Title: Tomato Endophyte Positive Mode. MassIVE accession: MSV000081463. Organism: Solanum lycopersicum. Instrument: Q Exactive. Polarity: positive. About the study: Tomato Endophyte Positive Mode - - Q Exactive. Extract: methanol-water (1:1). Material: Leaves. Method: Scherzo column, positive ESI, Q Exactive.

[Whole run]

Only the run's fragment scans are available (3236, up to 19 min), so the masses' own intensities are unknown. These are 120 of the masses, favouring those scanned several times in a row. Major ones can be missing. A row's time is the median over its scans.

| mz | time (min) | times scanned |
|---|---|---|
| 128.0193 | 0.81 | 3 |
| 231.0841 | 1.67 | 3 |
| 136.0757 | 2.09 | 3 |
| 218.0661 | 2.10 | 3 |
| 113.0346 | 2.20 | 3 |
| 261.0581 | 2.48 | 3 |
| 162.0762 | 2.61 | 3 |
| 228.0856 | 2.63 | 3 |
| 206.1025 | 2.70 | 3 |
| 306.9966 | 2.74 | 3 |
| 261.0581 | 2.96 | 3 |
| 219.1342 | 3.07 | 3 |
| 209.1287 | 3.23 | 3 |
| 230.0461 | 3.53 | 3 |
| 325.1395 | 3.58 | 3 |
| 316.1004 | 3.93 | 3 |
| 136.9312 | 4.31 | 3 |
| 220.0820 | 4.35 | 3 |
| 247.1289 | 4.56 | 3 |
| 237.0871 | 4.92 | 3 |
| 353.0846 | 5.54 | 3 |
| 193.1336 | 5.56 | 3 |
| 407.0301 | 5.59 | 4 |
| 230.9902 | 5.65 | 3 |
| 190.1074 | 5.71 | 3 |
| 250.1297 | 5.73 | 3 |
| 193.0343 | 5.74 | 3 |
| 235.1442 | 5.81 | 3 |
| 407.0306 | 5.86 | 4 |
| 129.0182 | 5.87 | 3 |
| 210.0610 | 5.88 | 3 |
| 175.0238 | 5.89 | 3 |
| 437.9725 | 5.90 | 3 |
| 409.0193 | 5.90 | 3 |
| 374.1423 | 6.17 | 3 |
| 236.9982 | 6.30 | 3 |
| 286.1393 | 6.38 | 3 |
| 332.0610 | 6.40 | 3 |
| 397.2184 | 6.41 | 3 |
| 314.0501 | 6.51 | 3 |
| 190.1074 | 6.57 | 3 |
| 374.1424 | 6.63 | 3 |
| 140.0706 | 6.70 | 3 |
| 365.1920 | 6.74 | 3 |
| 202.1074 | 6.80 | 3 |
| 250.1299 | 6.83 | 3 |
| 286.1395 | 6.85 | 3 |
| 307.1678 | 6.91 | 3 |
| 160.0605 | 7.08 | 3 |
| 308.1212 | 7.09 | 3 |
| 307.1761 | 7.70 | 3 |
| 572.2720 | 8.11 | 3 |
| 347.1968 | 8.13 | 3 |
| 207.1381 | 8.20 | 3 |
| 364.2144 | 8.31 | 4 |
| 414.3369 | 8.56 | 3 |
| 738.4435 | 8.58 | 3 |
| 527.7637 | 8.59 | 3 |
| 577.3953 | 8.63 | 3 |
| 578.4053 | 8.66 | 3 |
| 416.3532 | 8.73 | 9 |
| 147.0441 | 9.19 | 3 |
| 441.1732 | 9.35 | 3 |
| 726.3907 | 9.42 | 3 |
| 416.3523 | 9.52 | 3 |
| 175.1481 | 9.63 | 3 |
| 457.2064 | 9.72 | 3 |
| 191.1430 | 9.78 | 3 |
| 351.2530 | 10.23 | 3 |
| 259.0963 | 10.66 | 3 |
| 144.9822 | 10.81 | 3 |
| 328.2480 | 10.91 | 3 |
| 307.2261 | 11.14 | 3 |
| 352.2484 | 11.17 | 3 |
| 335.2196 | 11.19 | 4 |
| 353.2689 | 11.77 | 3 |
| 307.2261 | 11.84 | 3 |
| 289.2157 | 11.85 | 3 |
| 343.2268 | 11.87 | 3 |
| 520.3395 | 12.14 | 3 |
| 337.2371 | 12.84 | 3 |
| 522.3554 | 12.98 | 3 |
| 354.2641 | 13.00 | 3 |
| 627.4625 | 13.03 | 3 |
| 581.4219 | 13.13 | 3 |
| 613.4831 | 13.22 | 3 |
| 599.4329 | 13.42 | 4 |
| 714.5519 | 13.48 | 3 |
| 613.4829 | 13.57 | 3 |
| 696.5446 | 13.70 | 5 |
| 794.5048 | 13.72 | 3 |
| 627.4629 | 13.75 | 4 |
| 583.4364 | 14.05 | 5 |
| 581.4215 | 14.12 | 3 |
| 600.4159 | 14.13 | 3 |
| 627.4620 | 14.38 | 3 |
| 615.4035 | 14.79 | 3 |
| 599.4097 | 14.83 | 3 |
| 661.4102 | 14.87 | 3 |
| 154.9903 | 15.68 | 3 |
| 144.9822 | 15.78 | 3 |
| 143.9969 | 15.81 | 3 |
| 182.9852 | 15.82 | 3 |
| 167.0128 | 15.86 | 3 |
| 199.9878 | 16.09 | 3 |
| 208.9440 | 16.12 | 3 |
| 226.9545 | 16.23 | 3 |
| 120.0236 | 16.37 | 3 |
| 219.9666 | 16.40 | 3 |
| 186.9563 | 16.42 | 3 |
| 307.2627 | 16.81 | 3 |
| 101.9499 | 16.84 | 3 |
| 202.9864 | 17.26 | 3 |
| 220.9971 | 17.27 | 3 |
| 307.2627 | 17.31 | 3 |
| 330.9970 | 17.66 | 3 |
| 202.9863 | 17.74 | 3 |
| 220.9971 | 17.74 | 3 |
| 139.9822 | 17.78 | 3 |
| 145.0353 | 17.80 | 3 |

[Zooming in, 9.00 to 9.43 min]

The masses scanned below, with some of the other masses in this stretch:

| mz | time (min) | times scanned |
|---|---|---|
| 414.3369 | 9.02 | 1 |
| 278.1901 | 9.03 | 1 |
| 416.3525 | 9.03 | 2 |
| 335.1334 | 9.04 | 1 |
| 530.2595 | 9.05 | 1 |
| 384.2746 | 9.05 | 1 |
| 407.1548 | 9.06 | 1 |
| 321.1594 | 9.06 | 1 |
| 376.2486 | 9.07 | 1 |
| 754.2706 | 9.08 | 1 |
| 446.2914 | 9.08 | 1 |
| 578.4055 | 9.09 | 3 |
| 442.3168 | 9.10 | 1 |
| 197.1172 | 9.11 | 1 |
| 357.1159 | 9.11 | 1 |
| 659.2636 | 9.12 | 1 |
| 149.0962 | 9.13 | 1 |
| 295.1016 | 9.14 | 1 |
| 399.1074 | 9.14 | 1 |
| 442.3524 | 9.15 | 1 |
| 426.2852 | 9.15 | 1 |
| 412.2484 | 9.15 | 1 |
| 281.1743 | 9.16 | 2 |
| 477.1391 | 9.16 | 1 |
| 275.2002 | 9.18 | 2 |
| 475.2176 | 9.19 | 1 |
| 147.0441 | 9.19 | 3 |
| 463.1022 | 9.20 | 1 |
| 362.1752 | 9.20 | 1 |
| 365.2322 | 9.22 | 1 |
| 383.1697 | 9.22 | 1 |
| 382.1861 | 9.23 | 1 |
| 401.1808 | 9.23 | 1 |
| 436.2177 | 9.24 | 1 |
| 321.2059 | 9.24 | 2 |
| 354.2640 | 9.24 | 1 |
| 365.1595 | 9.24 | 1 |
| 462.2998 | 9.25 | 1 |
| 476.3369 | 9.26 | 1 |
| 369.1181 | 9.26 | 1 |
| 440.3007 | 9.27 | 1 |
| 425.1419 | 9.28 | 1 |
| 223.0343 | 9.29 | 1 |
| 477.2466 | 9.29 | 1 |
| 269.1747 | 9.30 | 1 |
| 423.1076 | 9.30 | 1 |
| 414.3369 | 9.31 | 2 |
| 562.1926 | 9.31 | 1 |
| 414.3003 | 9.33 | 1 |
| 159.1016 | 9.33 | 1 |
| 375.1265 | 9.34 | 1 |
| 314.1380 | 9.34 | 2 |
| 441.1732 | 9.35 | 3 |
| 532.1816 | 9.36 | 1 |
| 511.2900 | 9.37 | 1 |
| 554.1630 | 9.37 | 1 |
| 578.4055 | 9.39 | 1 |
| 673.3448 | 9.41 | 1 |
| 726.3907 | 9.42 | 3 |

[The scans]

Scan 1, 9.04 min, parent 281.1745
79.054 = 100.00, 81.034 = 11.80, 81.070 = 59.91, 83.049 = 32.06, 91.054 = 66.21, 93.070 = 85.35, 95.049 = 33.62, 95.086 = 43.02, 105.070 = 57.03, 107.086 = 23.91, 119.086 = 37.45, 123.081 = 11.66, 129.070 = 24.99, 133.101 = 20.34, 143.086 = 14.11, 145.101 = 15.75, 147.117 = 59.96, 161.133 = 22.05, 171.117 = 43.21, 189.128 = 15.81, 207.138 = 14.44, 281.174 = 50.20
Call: Ion formula C16H25O4+; adduct and structure open. (p = 1.00).
Peak assignments:
- 281.174: C16H25O4+ (precursor)
- 207.138: C13H19O2+ (loss of C3H6O2)
- 189.128: C13H17O+ (loss of C3H8O3)
- 171.117: C13H15+
- 161.133: C12H17+
- 147.117: C11H15+
- 145.101: C11H13+
- 143.086: C11H11+
- 133.101: C10H13+
- 129.070: C10H9+
- 123.081: C8H11O+
- 119.086: C9H11+
- 107.086: C8H11+
- 105.070: C8H9+
- 95.086: C7H11+
- 95.049: C6H7O+
- 93.070: C7H9+
- 91.054: C7H7+
- 83.049: C5H7O+
- 81.070: C6H9+
- 81.034: C5H5O+
- 79.054: C6H7+

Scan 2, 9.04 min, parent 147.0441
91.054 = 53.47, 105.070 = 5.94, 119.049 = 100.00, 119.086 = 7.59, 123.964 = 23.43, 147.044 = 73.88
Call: Ion formula C9H7O2+; adduct and structure open. (p = 1.00).
Peak assignments:
- 147.044: C9H7O2+ (precursor)
- 119.049: C8H7O+ (loss of CO)
- 91.054: C7H7+ (loss of C2O2)

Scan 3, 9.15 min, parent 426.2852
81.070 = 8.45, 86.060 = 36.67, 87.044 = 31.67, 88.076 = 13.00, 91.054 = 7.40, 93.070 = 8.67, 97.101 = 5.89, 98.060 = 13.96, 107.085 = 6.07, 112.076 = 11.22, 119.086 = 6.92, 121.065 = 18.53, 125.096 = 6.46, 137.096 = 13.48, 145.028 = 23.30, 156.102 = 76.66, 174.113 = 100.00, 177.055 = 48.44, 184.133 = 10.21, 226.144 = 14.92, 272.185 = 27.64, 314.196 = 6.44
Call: Ion formula probably C23H40NO6+. (p = 0.85).
Peak assignments:
- 314.196: C16H28NO5+
- 272.185: C14H26NO4+
- 226.144: C12H20NO3+
- 184.133: C10H18NO2+
- 177.055: C10H9O3+
- 174.113: C8H16NO3+
- 156.102: C8H14NO2+
- 145.028: C9H5O2+
- 137.096: C9H13O+
- 125.096: C8H13O+
- 121.065: C8H9O+
- 119.086: C9H11+
- 112.076: C6H10NO+
- 107.085: C8H11+
- 98.060: C5H8NO+
- 97.101: C7H13+
- 93.070: C7H9+
- 91.054: C7H7+
- 88.076: C4H10NO+
- 87.044: C4H7O2+
- 86.060: C4H8NO+
- 81.070: C6H9+

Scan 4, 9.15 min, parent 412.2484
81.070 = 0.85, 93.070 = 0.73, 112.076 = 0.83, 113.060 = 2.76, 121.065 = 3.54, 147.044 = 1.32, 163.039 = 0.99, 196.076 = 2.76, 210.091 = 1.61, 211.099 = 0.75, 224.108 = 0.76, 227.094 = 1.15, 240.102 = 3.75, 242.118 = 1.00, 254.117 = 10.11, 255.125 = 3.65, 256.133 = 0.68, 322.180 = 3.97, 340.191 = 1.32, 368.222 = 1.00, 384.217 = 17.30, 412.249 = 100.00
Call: Ion formula C25H34NO4+; adduct and structure open. (p = 0.96).
Peak assignments:
- 412.249: C25H34NO4+ (precursor)
- 384.217: C23H30NO4+ (loss of C2H4)
- 368.222: C23H30NO3+ (loss of C2H4O)
- 340.191: C21H26NO3+ (loss of C4H8O)
- 322.180: C21H24NO2+ (loss of C4H10O2)
- 255.125: C16H17NO2+•
- 254.117: C16H16NO2+
- 242.118: C15H16NO2+
- 240.102: C15H14NO2+
- 224.108: C15H14NO+
- 210.091: C14H12NO+
- 196.076: C13H10NO+
- 163.039: C9H7O3+
- 147.044: C9H7O2+
- 121.065: C8H9O+
- 113.060: C6H9O2+
- 112.076: C6H10NO+
- 93.070: C7H9+
- 81.070: C6H9+

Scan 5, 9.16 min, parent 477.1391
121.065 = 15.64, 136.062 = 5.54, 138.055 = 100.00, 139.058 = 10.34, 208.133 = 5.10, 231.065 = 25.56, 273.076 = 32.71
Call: Fragments with one fitting formula: 138.055 C7H8NO2+, 136.062 C5H6N5+, 121.065 C8H9O+. Formula candidates: C16H25N6O9S+ 0.12.

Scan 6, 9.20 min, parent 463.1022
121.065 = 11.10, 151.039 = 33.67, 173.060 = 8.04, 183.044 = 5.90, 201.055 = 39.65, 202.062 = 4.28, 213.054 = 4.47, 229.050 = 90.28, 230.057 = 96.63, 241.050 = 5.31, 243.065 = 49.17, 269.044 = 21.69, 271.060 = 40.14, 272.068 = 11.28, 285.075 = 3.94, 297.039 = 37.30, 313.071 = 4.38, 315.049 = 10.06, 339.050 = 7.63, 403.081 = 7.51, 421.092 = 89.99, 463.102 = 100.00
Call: Neutral losses: C2H2O to 421.092. Formula candidates: C25H19O9+ 0.86; C17H23N2O11S+ 0.10. Under C25H19O9+: assigned product ions: 421.092 C23H17O8+, 403.081 C23H15O7+, 339.050 C18H11O7+, 315.049 C16H11O7+, 313.071 C17H13O6+, 297.039 C16H9O6+, 285.075 C16H13O5+, 271.060 C15H11O5+, 269.044 C15H9O5+, 243.065 C14H11O4+, 241.050 C14H9O4+, 229.050 C13H9O4+, 213.054 C13H9O3+, 201.055 C12H9O3+, 183.044 C12H7O2+, 173.060 C11H9O2+, 151.039 C8H7O3+, 121.065 C8H9O+.

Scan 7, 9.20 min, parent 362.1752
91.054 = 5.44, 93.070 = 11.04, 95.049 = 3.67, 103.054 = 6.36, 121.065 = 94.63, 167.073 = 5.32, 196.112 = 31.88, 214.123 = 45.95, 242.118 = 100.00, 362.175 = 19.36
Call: Ion formula C23H24NO3+; adduct and structure open. (p = 0.97).
Peak assignments:
- 362.175: C23H24NO3+ (precursor)
- 242.118: C15H16NO2+
- 214.123: C14H16NO+
- 196.112: C14H14N+
- 121.065: C8H9O+
- 103.054: C8H7+
- 93.070: C7H9+
- 91.054: C7H7+

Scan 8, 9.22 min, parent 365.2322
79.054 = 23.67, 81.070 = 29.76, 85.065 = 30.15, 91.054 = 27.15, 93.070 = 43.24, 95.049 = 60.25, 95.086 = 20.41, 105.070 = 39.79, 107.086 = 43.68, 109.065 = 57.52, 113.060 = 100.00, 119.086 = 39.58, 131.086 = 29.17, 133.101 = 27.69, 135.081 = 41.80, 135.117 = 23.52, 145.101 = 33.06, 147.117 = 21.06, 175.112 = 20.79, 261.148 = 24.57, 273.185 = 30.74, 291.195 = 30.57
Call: Ion formula C21H33O5+; adduct and structure open. (p = 1.00).
Peak assignments:
- 291.195: C18H27O3+ (loss of C3H6O2)
- 273.185: C18H25O2+ (loss of C3H8O3)
- 261.148: C16H21O3+
- 175.112: C12H15O+
- 147.117: C11H15+
- 145.101: C11H13+
- 135.117: C10H15+
- 135.081: C9H11O+
- 133.101: C10H13+
- 131.086: C10H11+
- 119.086: C9H11+
- 113.060: C6H9O2+
- 109.065: C7H9O+
- 107.086: C8H11+
- 105.070: C8H9+
- 95.086: C7H11+
- 95.049: C6H7O+
- 93.070: C7H9+
- 91.054: C7H7+
- 85.065: C5H9O+
- 81.070: C6H9+
- 79.054: C6H7+

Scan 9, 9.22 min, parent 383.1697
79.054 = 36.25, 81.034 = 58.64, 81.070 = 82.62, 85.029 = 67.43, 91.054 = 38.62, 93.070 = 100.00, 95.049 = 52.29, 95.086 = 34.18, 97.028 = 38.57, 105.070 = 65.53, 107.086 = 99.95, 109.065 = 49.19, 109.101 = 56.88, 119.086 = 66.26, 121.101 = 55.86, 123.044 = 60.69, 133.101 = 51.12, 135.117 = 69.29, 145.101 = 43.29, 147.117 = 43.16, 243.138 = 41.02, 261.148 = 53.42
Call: Ion formula C19H27O8+; adduct and structure open. (p = 0.93).
Peak assignments:
- 261.148: C16H21O3+
- 243.138: C16H19O2+
- 147.117: C11H15+
- 145.101: C11H13+
- 135.117: C10H15+
- 133.101: C10H13+
- 123.044: C7H7O2+
- 121.101: C9H13+
- 119.086: C9H11+
- 109.101: C8H13+
- 109.065: C7H9O+
- 107.086: C8H11+
- 105.070: C8H9+
- 97.028: C5H5O2+
- 95.086: C7H11+
- 95.049: C6H7O+
- 93.070: C7H9+
- 91.054: C7H7+
- 85.029: C4H5O2+
- 81.070: C6H9+
- 81.034: C5H5O+
- 79.054: C6H7+

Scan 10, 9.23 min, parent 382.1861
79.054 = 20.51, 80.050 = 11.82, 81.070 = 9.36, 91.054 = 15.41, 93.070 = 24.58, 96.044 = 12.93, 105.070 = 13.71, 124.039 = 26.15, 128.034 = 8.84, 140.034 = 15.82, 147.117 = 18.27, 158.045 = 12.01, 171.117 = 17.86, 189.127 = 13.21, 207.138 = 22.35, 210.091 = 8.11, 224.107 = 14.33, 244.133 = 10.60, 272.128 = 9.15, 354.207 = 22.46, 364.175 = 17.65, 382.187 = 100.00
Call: Ion formula probably C19H28NO7+. (p = 0.81).
Peak assignments:
- 382.187: C19H28NO7+ (precursor)
- 364.175: C19H26NO6+ (loss of H2O)
- 272.128: C16H18NO3+
- 244.133: C15H18NO2+
- 210.091: C14H12NO+
- 207.138: C13H19O2+
- 189.127: C13H17O+
- 171.117: C13H15+
- 158.045: C6H8NO4+
- 147.117: C11H15+
- 140.034: C6H6NO3+
- 128.034: C5H6NO3+
- 124.039: C6H6NO2+
- 105.070: C8H9+
- 96.044: C5H6NO+
- 93.070: C7H9+
- 91.054: C7H7+
- 81.070: C6H9+
- 80.050: C5H6N+
- 79.054: C6H7+

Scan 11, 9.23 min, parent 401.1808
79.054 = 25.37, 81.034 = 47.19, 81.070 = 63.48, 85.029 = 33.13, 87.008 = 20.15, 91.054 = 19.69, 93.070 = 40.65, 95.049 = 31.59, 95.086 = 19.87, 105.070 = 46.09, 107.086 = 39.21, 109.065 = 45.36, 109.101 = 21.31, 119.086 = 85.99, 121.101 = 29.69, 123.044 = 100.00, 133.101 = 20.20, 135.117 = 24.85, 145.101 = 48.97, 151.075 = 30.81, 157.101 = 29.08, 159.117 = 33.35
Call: C19H29O9+; most likely C19H28O9 as [M+H]+. No structure assigned. (p = 0.87).
Peak assignments:
- 159.117: C12H15+
- 157.101: C12H13+
- 151.075: C9H11O2+
- 145.101: C11H13+
- 135.117: C10H15+
- 133.101: C10H13+
- 123.044: C7H7O2+
- 121.101: C9H13+
- 119.086: C9H11+
- 109.101: C8H13+
- 109.065: C7H9O+
- 107.086: C8H11+
- 105.070: C8H9+
- 95.086: C7H11+
- 95.049: C6H7O+
- 93.070: C7H9+
- 91.054: C7H7+
- 87.008: C3H3O3+
- 85.029: C4H5O2+
- 81.070: C6H9+
- 81.034: C5H5O+
- 79.054: C6H7+

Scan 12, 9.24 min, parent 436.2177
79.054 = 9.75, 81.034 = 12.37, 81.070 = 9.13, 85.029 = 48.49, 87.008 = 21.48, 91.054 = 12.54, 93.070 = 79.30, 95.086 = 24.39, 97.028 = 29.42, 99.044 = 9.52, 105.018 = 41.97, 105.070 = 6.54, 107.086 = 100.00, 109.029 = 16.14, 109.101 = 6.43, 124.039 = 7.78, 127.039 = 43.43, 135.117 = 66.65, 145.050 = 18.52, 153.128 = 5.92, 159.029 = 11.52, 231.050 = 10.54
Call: C19H34NO10+; most likely C19H30O10 as [M+NH4]+. No structure assigned. (p = 0.99).
Peak assignments:
- 231.050: C9H11O7+
- 159.029: C6H7O5+
- 153.128: C10H17O+
- 145.050: C6H9O4+
- 135.117: C10H15+
- 127.039: C6H7O3+
- 109.101: C8H13+
- 109.029: C6H5O2+
- 107.086: C8H11+
- 105.070: C8H9+
- 105.018: C3H5O4+
- 99.044: C5H7O2+
- 97.028: C5H5O2+
- 95.086: C7H11+
- 93.070: C7H9+
- 91.054: C7H7+
- 87.008: C3H3O3+
- 85.029: C4H5O2+
- 81.070: C6H9+
- 81.034: C5H5O+
- 79.054: C6H7+
Structure candidates for C19H30O10 [M+NH4]+, most likely first:
- CC(C)C1=CC(OC2OC(COC(=O)CC(=O)O)C(O)C(O)C2O)C(C)(O)CC1: 0.11
- CC(C)C1=C(OC2OC(COC(=O)CC(=O)O)C(O)C(O)C2O)CC(C)(O)CC1: 0.04
- not listed: 0.85

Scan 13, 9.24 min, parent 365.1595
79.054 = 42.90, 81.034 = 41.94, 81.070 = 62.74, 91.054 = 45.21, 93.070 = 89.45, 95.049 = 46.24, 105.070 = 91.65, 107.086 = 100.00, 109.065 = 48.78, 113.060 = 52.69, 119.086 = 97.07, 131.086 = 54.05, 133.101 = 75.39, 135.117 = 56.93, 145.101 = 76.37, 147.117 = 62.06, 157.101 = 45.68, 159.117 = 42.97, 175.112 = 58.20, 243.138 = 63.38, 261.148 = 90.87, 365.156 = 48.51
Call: Ion formula C19H25O7+; adduct and structure open. (p = 0.99).
Peak assignments:
- 365.156: C19H25O7+ (precursor)
- 261.148: C16H21O3+
- 243.138: C16H19O2+
- 175.112: C12H15O+
- 159.117: C12H15+
- 157.101: C12H13+
- 147.117: C11H15+
- 145.101: C11H13+
- 135.117: C10H15+
- 133.101: C10H13+
- 131.086: C10H11+
- 119.086: C9H11+
- 113.060: C6H9O2+
- 109.065: C7H9O+
- 107.086: C8H11+
- 105.070: C8H9+
- 95.049: C6H7O+
- 93.070: C7H9+
- 91.054: C7H7+
- 81.070: C6H9+
- 81.034: C5H5O+
- 79.054: C6H7+

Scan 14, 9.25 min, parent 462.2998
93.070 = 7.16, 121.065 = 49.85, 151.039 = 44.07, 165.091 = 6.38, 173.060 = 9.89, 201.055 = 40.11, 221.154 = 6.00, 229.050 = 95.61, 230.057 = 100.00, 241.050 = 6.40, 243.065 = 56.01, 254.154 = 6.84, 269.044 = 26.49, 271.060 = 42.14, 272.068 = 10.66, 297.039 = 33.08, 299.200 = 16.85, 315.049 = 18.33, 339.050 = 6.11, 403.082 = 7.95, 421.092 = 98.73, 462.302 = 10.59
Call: Fragments with one fitting formula: 121.065 C8H9O+, 93.070 C7H9+.

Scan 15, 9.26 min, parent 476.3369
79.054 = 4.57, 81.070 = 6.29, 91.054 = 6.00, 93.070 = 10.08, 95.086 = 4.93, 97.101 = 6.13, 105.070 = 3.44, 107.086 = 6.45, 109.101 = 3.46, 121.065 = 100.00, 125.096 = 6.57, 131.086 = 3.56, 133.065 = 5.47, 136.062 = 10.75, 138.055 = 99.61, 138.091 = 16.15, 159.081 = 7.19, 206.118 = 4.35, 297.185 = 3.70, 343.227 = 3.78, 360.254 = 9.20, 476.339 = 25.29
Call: Ion formula C28H46NO5+; adduct and structure open. (p = 0.99).
Peak assignments:
- 476.339: C28H46NO5+ (precursor)
- 360.254: C22H34NO3+
- 206.118: C12H16NO2+
- 159.081: C11H11O+
- 138.091: C8H12NO+
- 138.055: C7H8NO2+
- 133.065: C9H9O+
- 125.096: C8H13O+
- 121.065: C8H9O+
- 107.086: C8H11+
- 97.101: C7H13+
- 95.086: C7H11+
- 93.070: C7H9+
- 91.054: C7H7+
- 81.070: C6H9+
- 79.054: C6H7+

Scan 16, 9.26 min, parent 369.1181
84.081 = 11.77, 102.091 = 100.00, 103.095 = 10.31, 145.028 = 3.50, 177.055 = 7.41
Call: Fragments with one fitting formula: 102.091 C5H12NO+, 84.081 C5H10N+.

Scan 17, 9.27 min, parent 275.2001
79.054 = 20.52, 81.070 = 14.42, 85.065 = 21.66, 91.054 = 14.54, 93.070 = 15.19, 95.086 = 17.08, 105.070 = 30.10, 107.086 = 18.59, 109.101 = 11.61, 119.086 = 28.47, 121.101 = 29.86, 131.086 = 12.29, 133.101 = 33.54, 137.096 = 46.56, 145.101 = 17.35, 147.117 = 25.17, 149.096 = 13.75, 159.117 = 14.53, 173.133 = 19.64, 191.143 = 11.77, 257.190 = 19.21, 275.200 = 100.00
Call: Ion formula C18H27O2+; adduct and structure open. (p = 1.00). Class: Fatty Acyls.
Peak assignments:
- 275.200: C18H27O2+ (precursor)
- 257.190: C18H25O+ (loss of H2O)
- 191.143: C13H19O+ (loss of C5H8O)
- 173.133: C13H17+
- 159.117: C12H15+
- 149.096: C10H13O+
- 147.117: C11H15+
- 145.101: C11H13+
- 137.096: C9H13O+
- 133.101: C10H13+
- 131.086: C10H11+
- 121.101: C9H13+
- 119.086: C9H11+
- 109.101: C8H13+
- 107.086: C8H11+
- 105.070: C8H9+
- 95.086: C7H11+
- 93.070: C7H9+
- 91.054: C7H7+
- 85.065: C5H9O+
- 81.070: C6H9+
- 79.054: C6H7+

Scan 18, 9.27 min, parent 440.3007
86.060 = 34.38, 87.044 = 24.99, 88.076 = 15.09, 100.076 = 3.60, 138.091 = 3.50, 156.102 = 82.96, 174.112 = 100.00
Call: Ion formula probably C24H42NO6+. (p = 0.81).
Peak assignments:
- 174.112: C8H16NO3+
- 156.102: C8H14NO2+
- 88.076: C4H10NO+
- 87.044: C4H7O2+
- 86.060: C4H8NO+

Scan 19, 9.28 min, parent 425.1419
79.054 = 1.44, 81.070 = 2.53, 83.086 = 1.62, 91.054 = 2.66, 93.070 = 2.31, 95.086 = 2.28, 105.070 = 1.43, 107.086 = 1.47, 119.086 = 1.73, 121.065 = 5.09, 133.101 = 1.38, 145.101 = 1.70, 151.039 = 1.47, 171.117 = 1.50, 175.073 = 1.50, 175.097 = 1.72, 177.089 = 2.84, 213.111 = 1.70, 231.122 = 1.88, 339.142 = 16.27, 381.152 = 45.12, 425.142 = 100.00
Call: C18H26NaO10+; most likely C18H26O10 as [M+Na]+. No structure assigned. (p = 0.95).
Peak assignments:
- 425.142: C18H26NaO10+ (precursor)
- 381.152: C17H26NaO8+ (loss of CO2)
- 339.142: C15H24NaO7+ (loss of C3H2O3)
- 231.122: C11H19O5+
- 177.089: C9H14NaO2+
- 121.065: C8H9O+
- 95.086: C7H11+
- 93.070: C7H9+
- 91.054: C7H7+
- 81.070: C6H9+

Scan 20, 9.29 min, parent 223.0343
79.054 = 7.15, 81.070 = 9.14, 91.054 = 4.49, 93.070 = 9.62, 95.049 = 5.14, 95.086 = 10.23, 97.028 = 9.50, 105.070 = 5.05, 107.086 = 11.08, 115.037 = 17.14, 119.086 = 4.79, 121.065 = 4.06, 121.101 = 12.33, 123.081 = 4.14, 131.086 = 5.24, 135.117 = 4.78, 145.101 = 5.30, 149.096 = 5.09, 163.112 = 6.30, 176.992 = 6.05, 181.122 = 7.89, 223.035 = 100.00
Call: Ion formula probably C5H13NaO6P+. This ion alone may not settle the call.

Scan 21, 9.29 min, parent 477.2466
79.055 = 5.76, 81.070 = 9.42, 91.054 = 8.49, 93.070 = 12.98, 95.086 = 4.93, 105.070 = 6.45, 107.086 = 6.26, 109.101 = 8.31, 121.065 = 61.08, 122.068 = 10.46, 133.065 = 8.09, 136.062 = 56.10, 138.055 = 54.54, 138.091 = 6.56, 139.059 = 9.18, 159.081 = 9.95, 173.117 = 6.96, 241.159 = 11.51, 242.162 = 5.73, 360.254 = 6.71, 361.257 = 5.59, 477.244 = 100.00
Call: Fragments with one fitting formula: 138.055 C7H8NO2+, 136.062 C5H6N5+, 121.065 C8H9O+, 109.101 C8H13+, 107.086 C8H11+, 105.070 C8H9+, 95.086 C7H11+, 93.070 C7H9+, 91.054 C7H7+, 81.070 C6H9+, 79.055 C6H7+. Commonly read as 136.062 (protonated adenine), though other structures fit.

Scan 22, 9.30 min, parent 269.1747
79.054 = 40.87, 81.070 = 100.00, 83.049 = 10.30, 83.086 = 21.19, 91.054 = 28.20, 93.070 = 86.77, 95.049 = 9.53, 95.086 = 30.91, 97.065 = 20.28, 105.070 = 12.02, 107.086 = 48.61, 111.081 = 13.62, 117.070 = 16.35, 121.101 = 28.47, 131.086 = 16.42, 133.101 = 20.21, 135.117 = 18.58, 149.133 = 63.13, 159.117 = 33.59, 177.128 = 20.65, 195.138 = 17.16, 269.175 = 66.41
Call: Ion formula C15H25O4+; adduct and structure open. (p = 1.00).
Peak assignments:
- 269.175: C15H25O4+ (precursor)
- 195.138: C12H19O2+ (loss of C3H6O2)
- 177.128: C12H17O+ (loss of C3H8O3)
- 159.117: C12H15+
- 149.133: C11H17+
- 135.117: C10H15+
- 133.101: C10H13+
- 131.086: C10H11+
- 121.101: C9H13+
- 117.070: C9H9+
- 111.081: C7H11O+
- 107.086: C8H11+
- 105.070: C8H9+
- 97.065: C6H9O+
- 95.086: C7H11+
- 95.049: C6H7O+
- 93.070: C7H9+
- 91.054: C7H7+
- 83.086: C6H11+
- 83.049: C5H7O+
- 81.070: C6H9+
- 79.054: C6H7+

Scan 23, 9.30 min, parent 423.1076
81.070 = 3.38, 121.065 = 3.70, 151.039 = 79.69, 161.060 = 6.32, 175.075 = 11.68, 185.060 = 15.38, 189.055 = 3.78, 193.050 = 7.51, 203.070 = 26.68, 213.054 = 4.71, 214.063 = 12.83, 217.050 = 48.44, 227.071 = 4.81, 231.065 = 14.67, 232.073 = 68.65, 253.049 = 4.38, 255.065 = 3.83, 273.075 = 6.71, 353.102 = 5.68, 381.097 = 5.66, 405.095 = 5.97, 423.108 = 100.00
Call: Ion formula C23H19O8+; adduct and structure open. (p = 0.99).
Peak assignments:
- 423.108: C23H19O8+ (precursor)
- 381.097: C21H17O7+ (loss of C2H2O)
- 353.102: C20H17O6+ (loss of C3H2O2)
- 273.075: C15H13O5+
- 255.065: C15H11O4+
- 253.049: C15H9O4+
- 232.073: C13H12O4+•
- 231.065: C13H11O4+
- 227.071: C14H11O3+
- 217.050: C12H9O4+
- 214.063: C13H10O3+•
- 213.054: C13H9O3+
- 203.070: C12H11O3+
- 193.050: C10H9O4+
- 189.055: C11H9O3+
- 185.060: C12H9O2+
- 175.075: C11H11O2+
- 161.060: C10H9O2+
- 151.039: C8H7O3+
- 121.065: C8H9O+
- 81.070: C6H9+

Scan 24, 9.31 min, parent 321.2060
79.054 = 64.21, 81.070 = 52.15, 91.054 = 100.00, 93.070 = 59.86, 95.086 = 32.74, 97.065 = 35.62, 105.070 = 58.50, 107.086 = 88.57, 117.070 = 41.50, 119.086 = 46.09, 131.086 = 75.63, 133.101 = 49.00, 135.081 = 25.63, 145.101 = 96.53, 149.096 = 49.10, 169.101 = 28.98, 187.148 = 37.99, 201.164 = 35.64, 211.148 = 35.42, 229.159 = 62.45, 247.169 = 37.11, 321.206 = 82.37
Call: C19H29O4+; most likely C19H28O4 as [M+H]+. No structure assigned. (p = 0.77).
Peak assignments:
- 321.206: C19H29O4+ (precursor)
- 247.169: C16H23O2+ (loss of C3H6O2)
- 229.159: C16H21O+ (loss of C3H8O3)
- 211.148: C16H19+
- 201.164: C15H21+
- 187.148: C14H19+
- 169.101: C13H13+
- 149.096: C10H13O+
- 145.101: C11H13+
- 135.081: C9H11O+
- 133.101: C10H13+
- 131.086: C10H11+
- 119.086: C9H11+
- 117.070: C9H9+
- 107.086: C8H11+
- 105.070: C8H9+
- 97.065: C6H9O+
- 95.086: C7H11+
- 93.070: C7H9+
- 91.054: C7H7+
- 81.070: C6H9+
- 79.054: C6H7+

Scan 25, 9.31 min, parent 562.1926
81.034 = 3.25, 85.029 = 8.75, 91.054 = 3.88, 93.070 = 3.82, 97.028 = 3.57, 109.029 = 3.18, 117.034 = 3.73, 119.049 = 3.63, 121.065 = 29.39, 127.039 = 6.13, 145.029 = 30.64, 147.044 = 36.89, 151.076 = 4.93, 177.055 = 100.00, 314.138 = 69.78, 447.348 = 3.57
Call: C27H32NO12+; most likely C27H31NO12 as [M+H]+. No structure assigned. (p = 0.95).
Peak assignments:
- 314.138: C18H20NO4+
- 177.055: C10H9O3+
- 151.076: C9H11O2+
- 147.044: C9H7O2+
- 145.029: C9H5O2+
- 127.039: C6H7O3+
- 121.065: C8H9O+
- 85.029: C4H5O2+

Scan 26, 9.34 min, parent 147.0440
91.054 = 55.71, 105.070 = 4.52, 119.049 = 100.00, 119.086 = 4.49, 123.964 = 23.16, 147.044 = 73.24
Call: Ion formula C9H7O2+; adduct and structure open. (p = 1.00).
Peak assignments:
- 147.044: C9H7O2+ (precursor)
- 119.049: C8H7O+ (loss of CO)
- 91.054: C7H7+ (loss of C2O2)

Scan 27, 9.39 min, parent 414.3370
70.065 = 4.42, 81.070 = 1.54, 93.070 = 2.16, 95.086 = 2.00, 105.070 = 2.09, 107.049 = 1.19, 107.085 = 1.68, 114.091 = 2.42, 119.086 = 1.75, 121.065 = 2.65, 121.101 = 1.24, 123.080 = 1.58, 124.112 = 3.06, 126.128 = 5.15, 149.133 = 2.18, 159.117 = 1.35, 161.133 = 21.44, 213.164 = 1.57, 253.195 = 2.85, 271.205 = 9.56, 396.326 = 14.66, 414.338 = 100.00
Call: C27H44NO2+; most likely C27H43NO2 as [M+H]+. No structure assigned. (p = 0.98). Class: Steroids and steroid derivatives.
Peak assignments:
- 414.338: C27H44NO2+ (precursor)
- 396.326: C27H42NO+ (loss of H2O)
- 271.205: C19H27O+
- 253.195: C19H25+
- 213.164: C16H21+
- 161.133: C12H17+
- 159.117: C12H15+
- 149.133: C11H17+
- 126.128: C8H16N+
- 124.112: C8H14N+
- 123.080: C8H11O+
- 121.101: C9H13+
- 121.065: C8H9O+
- 119.086: C9H11+
- 114.091: C6H12NO+
- 107.085: C8H11+
- 107.049: C7H7O+
- 105.070: C8H9+
- 95.086: C7H11+
- 93.070: C7H9+
- 81.070: C6H9+
- 70.065: C4H8N+

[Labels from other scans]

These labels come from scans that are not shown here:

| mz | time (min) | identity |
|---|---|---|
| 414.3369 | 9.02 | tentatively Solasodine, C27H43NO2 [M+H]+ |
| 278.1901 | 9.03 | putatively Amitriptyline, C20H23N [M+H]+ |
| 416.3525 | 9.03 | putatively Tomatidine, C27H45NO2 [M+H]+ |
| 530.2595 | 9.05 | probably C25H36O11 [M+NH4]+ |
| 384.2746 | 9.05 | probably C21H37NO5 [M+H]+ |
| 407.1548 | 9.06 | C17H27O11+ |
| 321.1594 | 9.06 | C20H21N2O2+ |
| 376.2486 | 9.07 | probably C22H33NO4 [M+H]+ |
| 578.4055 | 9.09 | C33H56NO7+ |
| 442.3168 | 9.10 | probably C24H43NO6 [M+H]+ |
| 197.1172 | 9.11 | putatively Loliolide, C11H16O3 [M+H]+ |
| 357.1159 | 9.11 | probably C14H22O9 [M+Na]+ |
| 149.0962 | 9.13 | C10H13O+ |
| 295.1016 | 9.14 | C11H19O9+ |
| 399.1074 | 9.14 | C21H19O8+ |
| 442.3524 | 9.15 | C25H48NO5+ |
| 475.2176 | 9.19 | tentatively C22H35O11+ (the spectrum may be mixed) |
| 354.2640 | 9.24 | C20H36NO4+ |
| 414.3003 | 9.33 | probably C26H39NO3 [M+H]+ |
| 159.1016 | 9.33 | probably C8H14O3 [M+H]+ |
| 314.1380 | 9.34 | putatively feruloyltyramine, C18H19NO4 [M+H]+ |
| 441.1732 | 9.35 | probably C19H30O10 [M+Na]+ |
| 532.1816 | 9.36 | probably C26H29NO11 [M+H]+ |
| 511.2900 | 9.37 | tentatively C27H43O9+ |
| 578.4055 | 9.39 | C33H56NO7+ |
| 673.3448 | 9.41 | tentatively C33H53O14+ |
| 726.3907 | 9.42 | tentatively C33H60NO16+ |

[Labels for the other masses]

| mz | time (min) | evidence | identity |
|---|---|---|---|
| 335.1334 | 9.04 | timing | probably [M+H]+ of the molecule that gives 357.1159 (C14H22O9) |
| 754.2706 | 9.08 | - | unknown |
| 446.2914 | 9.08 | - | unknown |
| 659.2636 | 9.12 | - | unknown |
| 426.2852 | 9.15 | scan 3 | tentatively C23H40NO6+ |
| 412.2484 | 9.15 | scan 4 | C25H34NO4+ |
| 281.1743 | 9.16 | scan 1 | C16H25O4+ |
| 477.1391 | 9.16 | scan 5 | unknown |
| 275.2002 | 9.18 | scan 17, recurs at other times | C18H27O2+ (perhaps background, or a peak's tail) |
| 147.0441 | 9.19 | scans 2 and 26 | C9H7O2+ |
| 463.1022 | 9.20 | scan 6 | unknown |
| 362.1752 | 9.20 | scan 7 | C23H24NO3+ |
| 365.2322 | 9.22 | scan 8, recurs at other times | C21H33O5+ (perhaps background, or a peak's tail) |
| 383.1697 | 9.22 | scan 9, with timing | probably [M+H-H2O]+ of the molecule that gives 401.1808 (C19H28O9) |
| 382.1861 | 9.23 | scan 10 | tentatively C19H28NO7+ |
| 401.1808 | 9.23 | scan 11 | probably C19H28O9 [M+H]+ |
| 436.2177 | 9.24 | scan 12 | probably C19H30O10 [M+NH4]+ |
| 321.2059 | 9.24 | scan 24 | probably C19H28O4 [M+H]+ |
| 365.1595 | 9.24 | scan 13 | C19H25O7+ |
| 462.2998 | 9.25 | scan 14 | unknown |
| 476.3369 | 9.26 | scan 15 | C28H46NO5+ |
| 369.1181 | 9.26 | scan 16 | unknown |
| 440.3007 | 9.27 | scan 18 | tentatively C24H42NO6+ |
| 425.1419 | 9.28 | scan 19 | probably C18H26O10 [M+Na]+ |
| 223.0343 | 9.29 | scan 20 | tentatively C5H13NaO6P+ |
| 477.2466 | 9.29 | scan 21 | unknown |
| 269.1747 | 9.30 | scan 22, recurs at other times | C15H25O4+ (perhaps background, or a peak's tail) |
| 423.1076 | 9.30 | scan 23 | C23H19O8+ |
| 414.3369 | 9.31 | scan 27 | probably C27H43NO2 [M+H]+ |
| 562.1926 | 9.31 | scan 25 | probably C27H31NO12 [M+H]+ |
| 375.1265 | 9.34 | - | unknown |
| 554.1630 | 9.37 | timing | probably [M+Na]+ of the molecule that gives 532.1816 (C26H29NO11) |

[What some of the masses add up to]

- At 9.11 min, 2 masses probably come from one molecule, C14H22O9: 357.1159 [M+Na]+ and 335.1334 [M+H]+.
- At 9.23 min, 2 masses probably come from one molecule, C19H28O9: 401.1808 [M+H]+ and 383.1697 [M+H-H2O]+.
- At 9.36 min, 2 masses probably come from one molecule, C26H29NO11: 532.1816 [M+H]+ and 554.1630 [M+Na]+.